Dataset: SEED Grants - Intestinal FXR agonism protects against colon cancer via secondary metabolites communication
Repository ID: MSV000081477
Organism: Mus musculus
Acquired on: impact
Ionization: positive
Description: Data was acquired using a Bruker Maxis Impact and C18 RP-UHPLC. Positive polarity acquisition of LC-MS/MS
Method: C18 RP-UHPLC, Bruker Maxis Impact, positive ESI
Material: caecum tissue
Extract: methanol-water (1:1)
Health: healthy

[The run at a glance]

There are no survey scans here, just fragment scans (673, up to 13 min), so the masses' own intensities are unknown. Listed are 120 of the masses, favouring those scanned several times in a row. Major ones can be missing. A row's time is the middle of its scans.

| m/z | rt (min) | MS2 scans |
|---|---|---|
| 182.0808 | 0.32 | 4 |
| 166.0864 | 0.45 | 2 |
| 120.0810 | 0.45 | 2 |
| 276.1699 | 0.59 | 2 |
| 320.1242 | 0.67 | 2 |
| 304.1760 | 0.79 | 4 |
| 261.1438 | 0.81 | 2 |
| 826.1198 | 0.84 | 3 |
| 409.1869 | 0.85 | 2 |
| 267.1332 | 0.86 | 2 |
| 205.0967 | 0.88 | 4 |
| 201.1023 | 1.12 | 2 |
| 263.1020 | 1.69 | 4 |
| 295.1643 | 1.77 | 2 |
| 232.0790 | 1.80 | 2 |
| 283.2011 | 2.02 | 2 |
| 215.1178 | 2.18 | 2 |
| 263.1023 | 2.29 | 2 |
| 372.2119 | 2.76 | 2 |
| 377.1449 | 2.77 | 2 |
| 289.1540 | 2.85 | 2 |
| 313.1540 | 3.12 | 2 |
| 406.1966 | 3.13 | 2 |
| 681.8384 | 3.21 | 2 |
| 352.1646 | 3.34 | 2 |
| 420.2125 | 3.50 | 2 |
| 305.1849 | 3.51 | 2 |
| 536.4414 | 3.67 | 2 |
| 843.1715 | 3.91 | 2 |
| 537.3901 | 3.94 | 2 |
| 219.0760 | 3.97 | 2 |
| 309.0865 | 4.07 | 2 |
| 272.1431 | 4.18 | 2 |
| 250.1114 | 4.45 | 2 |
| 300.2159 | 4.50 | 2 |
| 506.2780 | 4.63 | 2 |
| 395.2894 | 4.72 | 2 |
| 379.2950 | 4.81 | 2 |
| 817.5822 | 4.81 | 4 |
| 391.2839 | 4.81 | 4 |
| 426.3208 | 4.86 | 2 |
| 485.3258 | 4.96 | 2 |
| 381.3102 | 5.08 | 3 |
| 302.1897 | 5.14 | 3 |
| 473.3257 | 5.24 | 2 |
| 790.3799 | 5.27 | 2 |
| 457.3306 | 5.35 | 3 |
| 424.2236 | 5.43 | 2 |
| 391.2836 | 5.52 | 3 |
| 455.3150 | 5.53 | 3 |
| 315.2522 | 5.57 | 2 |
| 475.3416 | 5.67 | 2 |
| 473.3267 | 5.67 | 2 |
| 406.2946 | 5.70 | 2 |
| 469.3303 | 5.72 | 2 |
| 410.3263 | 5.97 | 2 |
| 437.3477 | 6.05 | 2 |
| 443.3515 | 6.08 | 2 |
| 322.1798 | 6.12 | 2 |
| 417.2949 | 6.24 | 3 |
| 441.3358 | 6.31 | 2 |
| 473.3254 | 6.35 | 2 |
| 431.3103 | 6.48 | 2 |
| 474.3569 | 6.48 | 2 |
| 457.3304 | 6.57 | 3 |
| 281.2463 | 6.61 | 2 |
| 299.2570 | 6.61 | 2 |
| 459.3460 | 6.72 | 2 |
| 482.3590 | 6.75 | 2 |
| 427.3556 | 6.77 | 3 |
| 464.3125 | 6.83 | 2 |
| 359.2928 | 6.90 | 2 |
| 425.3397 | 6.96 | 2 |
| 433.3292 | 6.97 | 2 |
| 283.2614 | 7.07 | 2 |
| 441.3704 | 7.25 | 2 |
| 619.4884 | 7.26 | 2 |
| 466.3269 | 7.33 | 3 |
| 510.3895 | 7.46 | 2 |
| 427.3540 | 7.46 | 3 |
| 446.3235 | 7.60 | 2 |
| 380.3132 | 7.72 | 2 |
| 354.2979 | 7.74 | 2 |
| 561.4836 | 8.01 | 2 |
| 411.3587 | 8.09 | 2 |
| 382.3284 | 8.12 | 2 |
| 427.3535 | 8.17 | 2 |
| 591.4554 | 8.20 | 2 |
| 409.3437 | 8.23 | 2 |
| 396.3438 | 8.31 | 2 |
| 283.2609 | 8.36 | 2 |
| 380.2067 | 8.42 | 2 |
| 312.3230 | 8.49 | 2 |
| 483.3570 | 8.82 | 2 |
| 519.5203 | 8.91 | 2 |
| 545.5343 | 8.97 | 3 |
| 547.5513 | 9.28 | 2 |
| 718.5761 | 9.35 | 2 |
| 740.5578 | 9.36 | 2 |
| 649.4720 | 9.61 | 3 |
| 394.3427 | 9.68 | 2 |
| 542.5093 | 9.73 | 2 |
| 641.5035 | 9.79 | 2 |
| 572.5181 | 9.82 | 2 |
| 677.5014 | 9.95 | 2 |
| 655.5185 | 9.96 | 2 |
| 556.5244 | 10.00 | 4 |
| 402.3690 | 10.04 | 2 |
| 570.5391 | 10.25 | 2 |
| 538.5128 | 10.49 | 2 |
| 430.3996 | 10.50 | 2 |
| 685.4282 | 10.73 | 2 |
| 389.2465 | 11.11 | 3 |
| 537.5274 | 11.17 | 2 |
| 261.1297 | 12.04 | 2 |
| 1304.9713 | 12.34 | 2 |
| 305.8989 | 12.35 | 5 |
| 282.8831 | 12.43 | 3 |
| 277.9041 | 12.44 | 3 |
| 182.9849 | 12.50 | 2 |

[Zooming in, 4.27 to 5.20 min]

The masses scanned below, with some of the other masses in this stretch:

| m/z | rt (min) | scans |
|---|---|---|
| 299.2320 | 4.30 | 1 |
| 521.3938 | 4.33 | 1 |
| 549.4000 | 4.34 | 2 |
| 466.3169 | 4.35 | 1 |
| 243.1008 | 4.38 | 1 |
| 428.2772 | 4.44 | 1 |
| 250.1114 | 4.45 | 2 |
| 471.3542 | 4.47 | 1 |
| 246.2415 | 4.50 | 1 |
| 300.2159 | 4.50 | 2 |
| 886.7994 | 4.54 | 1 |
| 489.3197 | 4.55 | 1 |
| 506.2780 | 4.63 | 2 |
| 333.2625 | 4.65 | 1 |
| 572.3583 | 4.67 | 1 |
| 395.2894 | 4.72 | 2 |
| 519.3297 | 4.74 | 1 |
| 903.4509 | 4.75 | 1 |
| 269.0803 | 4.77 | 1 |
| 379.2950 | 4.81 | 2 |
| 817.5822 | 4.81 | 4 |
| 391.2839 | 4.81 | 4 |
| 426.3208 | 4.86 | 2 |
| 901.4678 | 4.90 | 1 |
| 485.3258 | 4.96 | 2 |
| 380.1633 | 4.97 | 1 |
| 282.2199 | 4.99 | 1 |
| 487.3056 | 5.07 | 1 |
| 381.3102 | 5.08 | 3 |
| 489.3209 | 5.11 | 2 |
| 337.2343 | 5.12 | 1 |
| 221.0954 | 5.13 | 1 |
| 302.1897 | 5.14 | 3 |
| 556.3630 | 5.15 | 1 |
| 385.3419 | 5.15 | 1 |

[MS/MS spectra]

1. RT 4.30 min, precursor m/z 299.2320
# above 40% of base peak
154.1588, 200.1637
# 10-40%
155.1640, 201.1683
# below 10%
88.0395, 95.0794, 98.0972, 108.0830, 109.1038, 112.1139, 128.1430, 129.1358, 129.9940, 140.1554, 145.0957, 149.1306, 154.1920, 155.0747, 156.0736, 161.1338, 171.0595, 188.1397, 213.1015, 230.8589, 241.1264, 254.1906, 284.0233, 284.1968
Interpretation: Ranked ion formulas (unconfirmed): C16H31N2O3+, score 0.54. The first would be C16H30N2O3 as [M+H]+. Assuming C16H31N2O3+: assigned ions: 200.1637 C11H22NO2+, 154.1588 C10H20N+, 145.0957 C6H13N2O2+, 128.1430 C8H18N+, 98.0972 C6H12N+, 88.0395 C3H6NO2+.

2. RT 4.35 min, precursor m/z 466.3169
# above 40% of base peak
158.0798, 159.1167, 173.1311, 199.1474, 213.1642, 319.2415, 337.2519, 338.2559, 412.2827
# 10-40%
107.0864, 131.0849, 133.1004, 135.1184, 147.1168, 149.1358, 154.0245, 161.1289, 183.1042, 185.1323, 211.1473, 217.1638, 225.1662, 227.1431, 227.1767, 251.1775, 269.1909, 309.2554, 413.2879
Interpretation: Level 3: C26H43NO6 | [M+H]+ | glycohyocholic acid or isomer | CC(CCC(=O)NCC(=O)O)C1CCC2C3C(O)C(O)C4CC(O)CCC4(C)C3CCC12C.
Peaks:
133.1004: C10H13+
147.1168: C11H15+
158.0798: C7H12NO3+
159.1167: C12H15+
173.1311: C13H17+
185.1323: C14H17+
199.1474: C15H19+
211.1473: C16H19+
213.1642: C16H21+
227.1431: C16H19O+
309.2554: C23H33+
319.2415: C24H31+
337.2519: C24H33O+
412.2827: C26H38NO3+ loss of 3 H2O

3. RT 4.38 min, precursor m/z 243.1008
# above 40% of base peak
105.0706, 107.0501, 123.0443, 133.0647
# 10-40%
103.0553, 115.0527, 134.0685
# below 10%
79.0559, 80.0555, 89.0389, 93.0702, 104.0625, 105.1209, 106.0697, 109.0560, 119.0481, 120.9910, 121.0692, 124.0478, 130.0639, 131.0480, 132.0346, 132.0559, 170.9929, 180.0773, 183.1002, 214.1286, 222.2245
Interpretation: C15H14O3, [M+H]+: Equol or an isomer (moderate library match). c12ccc(O)cc1OCC(c1ccc(O)cc1)C2.
Peaks:
103.0553: C8H7+ loss of C7H8O3
105.0706: C8H9+ loss of C7H6O3
107.0501: C7H7O+ loss of C8H8O2
115.0527: C9H7+ loss of C6H8O3
123.0443: C7H7O2+ loss of C8H8O
131.0480: C9H7O+ loss of C6H8O2
133.0647: C9H9O+ loss of C6H6O2

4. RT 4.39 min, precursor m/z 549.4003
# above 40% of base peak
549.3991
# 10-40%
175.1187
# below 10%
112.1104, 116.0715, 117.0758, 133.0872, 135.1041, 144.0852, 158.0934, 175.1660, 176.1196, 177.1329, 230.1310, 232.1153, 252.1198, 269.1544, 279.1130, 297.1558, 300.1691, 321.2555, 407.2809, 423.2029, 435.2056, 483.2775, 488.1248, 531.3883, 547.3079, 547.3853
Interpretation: Precursor loses H2O to 531.3883. Fragments with one fitting formula: 116.0715 C5H10NO2+.

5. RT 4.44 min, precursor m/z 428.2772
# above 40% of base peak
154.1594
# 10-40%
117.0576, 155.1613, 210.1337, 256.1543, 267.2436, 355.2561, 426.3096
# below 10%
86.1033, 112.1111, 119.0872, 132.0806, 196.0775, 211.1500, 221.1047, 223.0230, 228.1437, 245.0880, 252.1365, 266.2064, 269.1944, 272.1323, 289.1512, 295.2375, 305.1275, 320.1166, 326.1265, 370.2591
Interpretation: Fragments with one fitting formula: 154.1594 C10H20N+, 132.0806 C9H10N+, 112.1111 C7H14N+.

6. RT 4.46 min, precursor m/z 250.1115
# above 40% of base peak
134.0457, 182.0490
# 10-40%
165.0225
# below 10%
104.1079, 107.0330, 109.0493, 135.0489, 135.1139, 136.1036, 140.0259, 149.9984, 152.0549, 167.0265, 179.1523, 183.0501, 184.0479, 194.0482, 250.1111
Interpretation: Ion C11H16N5S+, likely [M+H]+ of C11H15N5S; structure open. (p = 0.96). Class: Imidazopyrimidines.
Possible structures for C11H15N5S [M+H]+ (probability):
N-(3-methylbut-2-enyl)-2-methylsulfanyl-7H-purin-6-amine, CSc1nc(NCC=C(C)C)c2[nH]cnc2n1 0.34
other 0.66
Peaks:
134.0457: C5H4N5+ loss of C6H12S
165.0225: C6H5N4S+ loss of C5H11N
182.0490: C6H8N5S+ loss of C5H8
194.0482: C7H8N5S+ loss of C4H8
250.1111: C11H16N5S+ precursor

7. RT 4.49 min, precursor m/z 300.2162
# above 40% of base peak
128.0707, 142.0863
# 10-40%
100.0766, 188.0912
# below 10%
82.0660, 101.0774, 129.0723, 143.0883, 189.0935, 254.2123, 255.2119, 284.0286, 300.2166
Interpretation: Ion C16H30NO4+, likely [M+H]+ of C16H29NO4; structure open. (p = 0.96).
Possible structures for C16H29NO4 [M+H]+ (probability):
4-(2-ethylhexoxy)-4-oxo-2-pyrrolidin-1-ylbutanoic acid, CCCCC(CC)COC(=O)CC(C(=O)O)N1CCCC1 0.22
CCCCC(CC)COC(=O)CCN1CCCC1C(=O)O (in silico) 0.08
other 0.70
Peaks:
100.0766: C5H10NO+
128.0707: C6H10NO2+ loss of C10H20O2
142.0863: C7H12NO2+ loss of C9H18O2
188.0912: C8H14NO4+ loss of C8H16
254.2123: C15H28NO2+ loss of CH2O2
300.2166: C16H30NO4+ precursor

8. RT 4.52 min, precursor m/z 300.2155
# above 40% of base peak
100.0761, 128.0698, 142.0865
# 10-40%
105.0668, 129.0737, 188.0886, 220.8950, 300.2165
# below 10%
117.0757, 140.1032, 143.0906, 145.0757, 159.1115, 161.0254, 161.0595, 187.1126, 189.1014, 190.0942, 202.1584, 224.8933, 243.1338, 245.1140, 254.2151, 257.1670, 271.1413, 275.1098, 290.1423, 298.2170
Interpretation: Tentative composition C16H30NO4+. (p = 0.85).
Peaks:
100.0761: C5H10NO+
128.0698: C6H10NO2+ loss of C10H20O2
142.0865: C7H12NO2+ loss of C9H18O2
161.0595: C10H9O2+
187.1126: C13H15O+
202.1584: C14H20N+
300.2165: C16H30NO4+ precursor

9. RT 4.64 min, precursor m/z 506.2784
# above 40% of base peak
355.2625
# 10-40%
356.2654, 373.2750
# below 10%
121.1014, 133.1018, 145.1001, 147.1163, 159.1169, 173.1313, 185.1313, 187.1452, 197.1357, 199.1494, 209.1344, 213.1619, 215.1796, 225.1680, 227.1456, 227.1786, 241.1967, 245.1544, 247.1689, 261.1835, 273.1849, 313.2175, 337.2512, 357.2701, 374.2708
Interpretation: Ion formula C24H44NO8S+; adduct and structure open. A better scan would help confirm this.

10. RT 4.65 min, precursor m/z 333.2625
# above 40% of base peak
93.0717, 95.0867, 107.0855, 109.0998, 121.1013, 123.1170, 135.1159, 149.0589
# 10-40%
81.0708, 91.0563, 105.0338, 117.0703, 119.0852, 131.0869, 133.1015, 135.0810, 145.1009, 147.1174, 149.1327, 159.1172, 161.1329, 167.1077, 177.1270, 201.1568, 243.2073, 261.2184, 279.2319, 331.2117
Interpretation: Ion C18H37O5+, likely [M+H]+ of C18H36O5; structure open. (p = 0.92).
Peaks:
81.0708: C6H9+
95.0867: C7H11+
105.0338: C7H5O+
107.0855: C8H11+
109.0998: C8H13+
117.0703: C9H9+
119.0852: C9H11+
121.1013: C9H13+
123.1170: C9H15+
133.1015: C10H13+
135.0810: C9H11O+
135.1159: C10H15+
145.1009: C11H13+
147.1174: C11H15+
149.1327: C11H17+
159.1172: C12H15+
161.1329: C12H17+
167.1077: C10H15O2+
177.1270: C12H17O+
279.2319: C18H31O2+ loss of 3 H2O

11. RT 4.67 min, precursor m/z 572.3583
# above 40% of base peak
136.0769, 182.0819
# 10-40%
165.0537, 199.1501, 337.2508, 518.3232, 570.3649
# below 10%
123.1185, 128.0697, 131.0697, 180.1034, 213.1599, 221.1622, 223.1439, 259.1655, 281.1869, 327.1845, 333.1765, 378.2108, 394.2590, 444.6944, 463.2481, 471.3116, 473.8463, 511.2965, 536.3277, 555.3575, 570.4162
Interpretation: Ion formula C33H50NO7+; adduct and structure open. (p = 0.99). Class: Steroids and steroid derivatives.
Possible structures for C33H49NO7 [M+H]+ (probability):
Tyr-CA, CC(CCC(=O)NC(Cc1ccc(O)cc1)C(=O)O)C1CCC2C3C(O)CC4CC(O)CCC4(C)C3CC(O)C12C 0.08
Tyr-aMCA, CC(CCC(=O)NC(Cc1ccc(O)cc1)C(=O)O)C1CCC2C3C(O)C(O)C4CC(O)CCC4(C)C3CCC12C (in silico) 0.03
other 0.89
Peaks:
128.0697: C6H10NO2+
131.0697: C6H11O3+
136.0769: C8H10NO+
165.0537: C9H9O3+
182.0819: C9H12NO3+
337.2508: C24H33O+
394.2590: C22H36NO5+ loss of C11H14O2
471.3116: C29H43O5+ loss of C4H7NO2
518.3232: C33H44NO4+ loss of 3 H2O

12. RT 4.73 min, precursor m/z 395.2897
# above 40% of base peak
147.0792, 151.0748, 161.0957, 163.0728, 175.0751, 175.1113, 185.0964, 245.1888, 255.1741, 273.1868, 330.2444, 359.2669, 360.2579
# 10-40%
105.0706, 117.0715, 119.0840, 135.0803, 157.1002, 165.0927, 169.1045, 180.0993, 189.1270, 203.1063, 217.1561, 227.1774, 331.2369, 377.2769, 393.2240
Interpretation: Ranked ion formulas (unconfirmed): C22H39N2O4+, score 0.89. The first would be C22H38N2O4 as [M+H]+. Assuming C22H39N2O4+: assigned product ions: 377.2769 C22H37N2O3+, 359.2669 C22H35N2O2+, 331.2369 C20H31N2O2+, 330.2444 C21H32NO2+, 245.1888 C17H25O+, 217.1561 C10H21N2O3+, 203.1063 C13H15O2+, 189.1270 C13H17O+, 185.0964 C13H13O+, 175.1113 C12H15O+, 175.0751 C11H11O2+, 161.0957 C11H13O+, 157.1002 C12H13+, 151.0748 C9H11O2+, 147.0792 C10H11O+, 135.0803 C9H11O+, 119.0840 C9H11+, 105.0706 C8H9+. Precursor loses 2 H2O to 359.2669.

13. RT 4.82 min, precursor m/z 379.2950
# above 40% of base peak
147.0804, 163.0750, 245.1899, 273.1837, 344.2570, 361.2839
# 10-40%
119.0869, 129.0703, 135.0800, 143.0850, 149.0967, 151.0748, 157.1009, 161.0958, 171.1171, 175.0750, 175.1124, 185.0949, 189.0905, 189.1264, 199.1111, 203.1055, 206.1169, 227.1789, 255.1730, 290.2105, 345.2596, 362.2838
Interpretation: Tentative composition C22H39N2O3+. (p = 0.54).
Peaks:
129.0703: C10H9+
135.0800: C9H11O+
143.0850: C11H11+
147.0804: C10H11O+
149.0967: C10H13O+
151.0748: C9H11O2+
157.1009: C12H13+
161.0958: C11H13O+
163.0750: C10H11O2+
171.1171: C13H15+
175.0750: C11H11O2+
175.1124: C12H15O+
185.0949: C13H13O+
189.0905: C12H13O2+
189.1264: C13H17O+ loss of C9H22N2O2
199.1111: C14H15O+
203.1055: C13H15O2+
206.1169: C12H16NO2+ loss of C10H23NO
245.1899: C17H25O+ loss of C5H14N2O2
290.2105: C18H28NO2+ loss of C4H11NO
344.2570: C22H34NO2+ loss of H2O + NH3
361.2839: C22H37N2O2+ loss of H2O

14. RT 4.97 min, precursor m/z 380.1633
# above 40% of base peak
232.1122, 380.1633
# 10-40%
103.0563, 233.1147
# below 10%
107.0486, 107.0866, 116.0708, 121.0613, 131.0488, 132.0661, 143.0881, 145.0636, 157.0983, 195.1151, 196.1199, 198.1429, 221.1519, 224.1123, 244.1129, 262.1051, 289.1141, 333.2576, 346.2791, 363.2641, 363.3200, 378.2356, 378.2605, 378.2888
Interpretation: Ranked ion formulas (unconfirmed): C18H26N3O4S+, score 0.14.

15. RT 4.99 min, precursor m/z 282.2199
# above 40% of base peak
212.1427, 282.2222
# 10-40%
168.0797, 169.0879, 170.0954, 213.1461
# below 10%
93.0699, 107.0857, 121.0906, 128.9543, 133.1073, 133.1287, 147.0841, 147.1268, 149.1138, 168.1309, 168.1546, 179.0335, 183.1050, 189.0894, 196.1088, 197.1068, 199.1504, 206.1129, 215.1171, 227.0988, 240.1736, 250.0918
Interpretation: Ion C20H28N+, likely [M+H]+ of C20H27N; structure open. (p = 0.78).
Peaks:
168.0797: C12H10N+ loss of C8H18
170.0954: C12H12N+ loss of C8H16
212.1427: C15H18N+ loss of C5H10
282.2222: C20H28N+ precursor

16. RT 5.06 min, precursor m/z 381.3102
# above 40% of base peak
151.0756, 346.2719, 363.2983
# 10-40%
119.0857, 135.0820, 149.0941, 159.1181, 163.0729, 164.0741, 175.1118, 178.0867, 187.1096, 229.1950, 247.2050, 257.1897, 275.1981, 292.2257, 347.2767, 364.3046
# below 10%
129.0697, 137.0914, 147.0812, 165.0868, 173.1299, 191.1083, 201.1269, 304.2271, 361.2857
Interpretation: Tentative composition C22H41N2O3+. (p = 0.55).
Peaks:
119.0857: C9H11+
129.0697: C10H9+
137.0914: C4H13N2O3+
147.0812: C10H11O+
151.0756: C9H11O2+
175.1118: C12H15O+
178.0867: C10H12NO2+
201.1269: C14H17O+
247.2050: C17H27O+ loss of C5H14N2O2
292.2257: C18H30NO2+ loss of C4H11NO
304.2271: C19H30NO2+
346.2719: C22H36NO2+ loss of H2O + NH3
363.2983: C22H39N2O2+ loss of H2O

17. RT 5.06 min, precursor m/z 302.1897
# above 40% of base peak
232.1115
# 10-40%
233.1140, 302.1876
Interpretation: Tentative composition C22H24N+. A better scan would help confirm this. (p = 0.76).
Peaks:
232.1115: C17H14N+ loss of C5H10
302.1876: C22H24N+ precursor

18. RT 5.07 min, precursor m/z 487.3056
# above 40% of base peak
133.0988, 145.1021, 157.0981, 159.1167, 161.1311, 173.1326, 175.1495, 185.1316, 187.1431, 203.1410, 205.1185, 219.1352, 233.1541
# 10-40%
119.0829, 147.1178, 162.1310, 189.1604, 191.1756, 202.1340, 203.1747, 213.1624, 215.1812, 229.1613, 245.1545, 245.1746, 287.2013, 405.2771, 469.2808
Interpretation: Ion formula C29H43O6+; adduct and structure open.

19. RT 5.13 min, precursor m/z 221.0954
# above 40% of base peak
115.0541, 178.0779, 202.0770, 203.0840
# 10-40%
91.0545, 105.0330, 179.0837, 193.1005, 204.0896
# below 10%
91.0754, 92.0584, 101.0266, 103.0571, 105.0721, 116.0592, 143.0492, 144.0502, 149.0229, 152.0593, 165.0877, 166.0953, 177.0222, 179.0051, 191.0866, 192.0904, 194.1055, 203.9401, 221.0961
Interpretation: Ion formula C16H13O+; adduct and structure open. (p = 1.00).
Peaks:
91.0545: C7H7+ loss of C9H6O
105.0330: C7H5O+ loss of C9H8
115.0541: C9H7+ loss of C7H6O
143.0492: C10H7O+ loss of C6H6
191.0866: C15H11+ loss of CH2O
193.1005: C15H13+ loss of CO
203.0840: C16H11+ loss of H2O
221.0961: C16H13O+ precursor

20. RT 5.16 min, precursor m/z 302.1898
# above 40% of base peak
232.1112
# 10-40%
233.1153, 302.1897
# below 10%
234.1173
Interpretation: Tentative composition C22H24N+. (p = 0.78).
Possible structures for C22H24N [M]+ (probability):
CCCCC[n+]1ccc(-c2ccccc2)cc1-c1ccccc1 (in silico) 0.11
other 0.89
Peaks:
232.1112: C17H14N+ loss of C5H10
302.1897: C22H24N+ precursor

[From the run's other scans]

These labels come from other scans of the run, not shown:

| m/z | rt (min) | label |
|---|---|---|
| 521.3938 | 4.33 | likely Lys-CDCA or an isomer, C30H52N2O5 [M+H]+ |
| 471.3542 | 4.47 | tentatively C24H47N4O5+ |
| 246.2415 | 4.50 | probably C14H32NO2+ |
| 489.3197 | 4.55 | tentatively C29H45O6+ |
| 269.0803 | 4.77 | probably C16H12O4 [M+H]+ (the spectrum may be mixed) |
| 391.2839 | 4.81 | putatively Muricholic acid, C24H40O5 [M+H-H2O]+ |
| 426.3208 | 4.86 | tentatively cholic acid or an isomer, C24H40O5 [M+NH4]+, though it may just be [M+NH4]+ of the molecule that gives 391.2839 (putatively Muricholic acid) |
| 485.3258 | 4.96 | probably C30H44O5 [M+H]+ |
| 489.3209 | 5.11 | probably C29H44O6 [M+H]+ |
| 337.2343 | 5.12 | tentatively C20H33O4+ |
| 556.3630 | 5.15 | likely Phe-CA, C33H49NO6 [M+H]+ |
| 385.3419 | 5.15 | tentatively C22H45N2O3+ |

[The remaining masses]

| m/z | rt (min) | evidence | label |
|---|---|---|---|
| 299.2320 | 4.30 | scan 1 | not assigned |
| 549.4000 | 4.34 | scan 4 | not assigned |
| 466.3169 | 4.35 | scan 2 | tentatively glycohyocholic acid or an isomer, C26H43NO6 [M+H]+ |
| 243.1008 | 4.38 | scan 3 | tentatively Equol or an isomer, C15H14O3 [M+H]+ |
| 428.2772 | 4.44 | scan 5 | not assigned |
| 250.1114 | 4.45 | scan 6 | probably C11H15N5S [M+H]+ |
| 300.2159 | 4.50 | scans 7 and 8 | probably C16H29NO4 [M+H]+ |
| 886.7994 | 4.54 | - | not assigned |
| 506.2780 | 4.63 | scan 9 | probably C24H44NO8S+ |
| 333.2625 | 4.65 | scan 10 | probably C18H36O5 [M+H]+ |
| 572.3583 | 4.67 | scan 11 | C33H50NO7+ |
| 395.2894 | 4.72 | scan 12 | not assigned |
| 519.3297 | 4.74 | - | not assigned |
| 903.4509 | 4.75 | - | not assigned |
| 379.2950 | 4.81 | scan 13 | tentatively C22H39N2O3+ |
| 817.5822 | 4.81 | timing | probably [2M+H]+ of the molecule that gives 391.2839 (putatively Muricholic acid) |
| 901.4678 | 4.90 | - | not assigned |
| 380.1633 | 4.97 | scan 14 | not assigned |
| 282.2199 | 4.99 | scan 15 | probably C20H27N [M+H]+ |
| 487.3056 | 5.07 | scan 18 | probably C29H43O6+ |
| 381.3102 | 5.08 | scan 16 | tentatively C22H41N2O3+ |
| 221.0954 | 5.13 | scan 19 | C16H13O+ |
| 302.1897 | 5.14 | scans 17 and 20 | tentatively C22H24N+ |

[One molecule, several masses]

- At 4.81 min, 2 masses probably come from one molecule, putatively Muricholic acid (C24H40O5): 391.2839 [M+H-H2O]+ and 817.5822 [2M+H]+.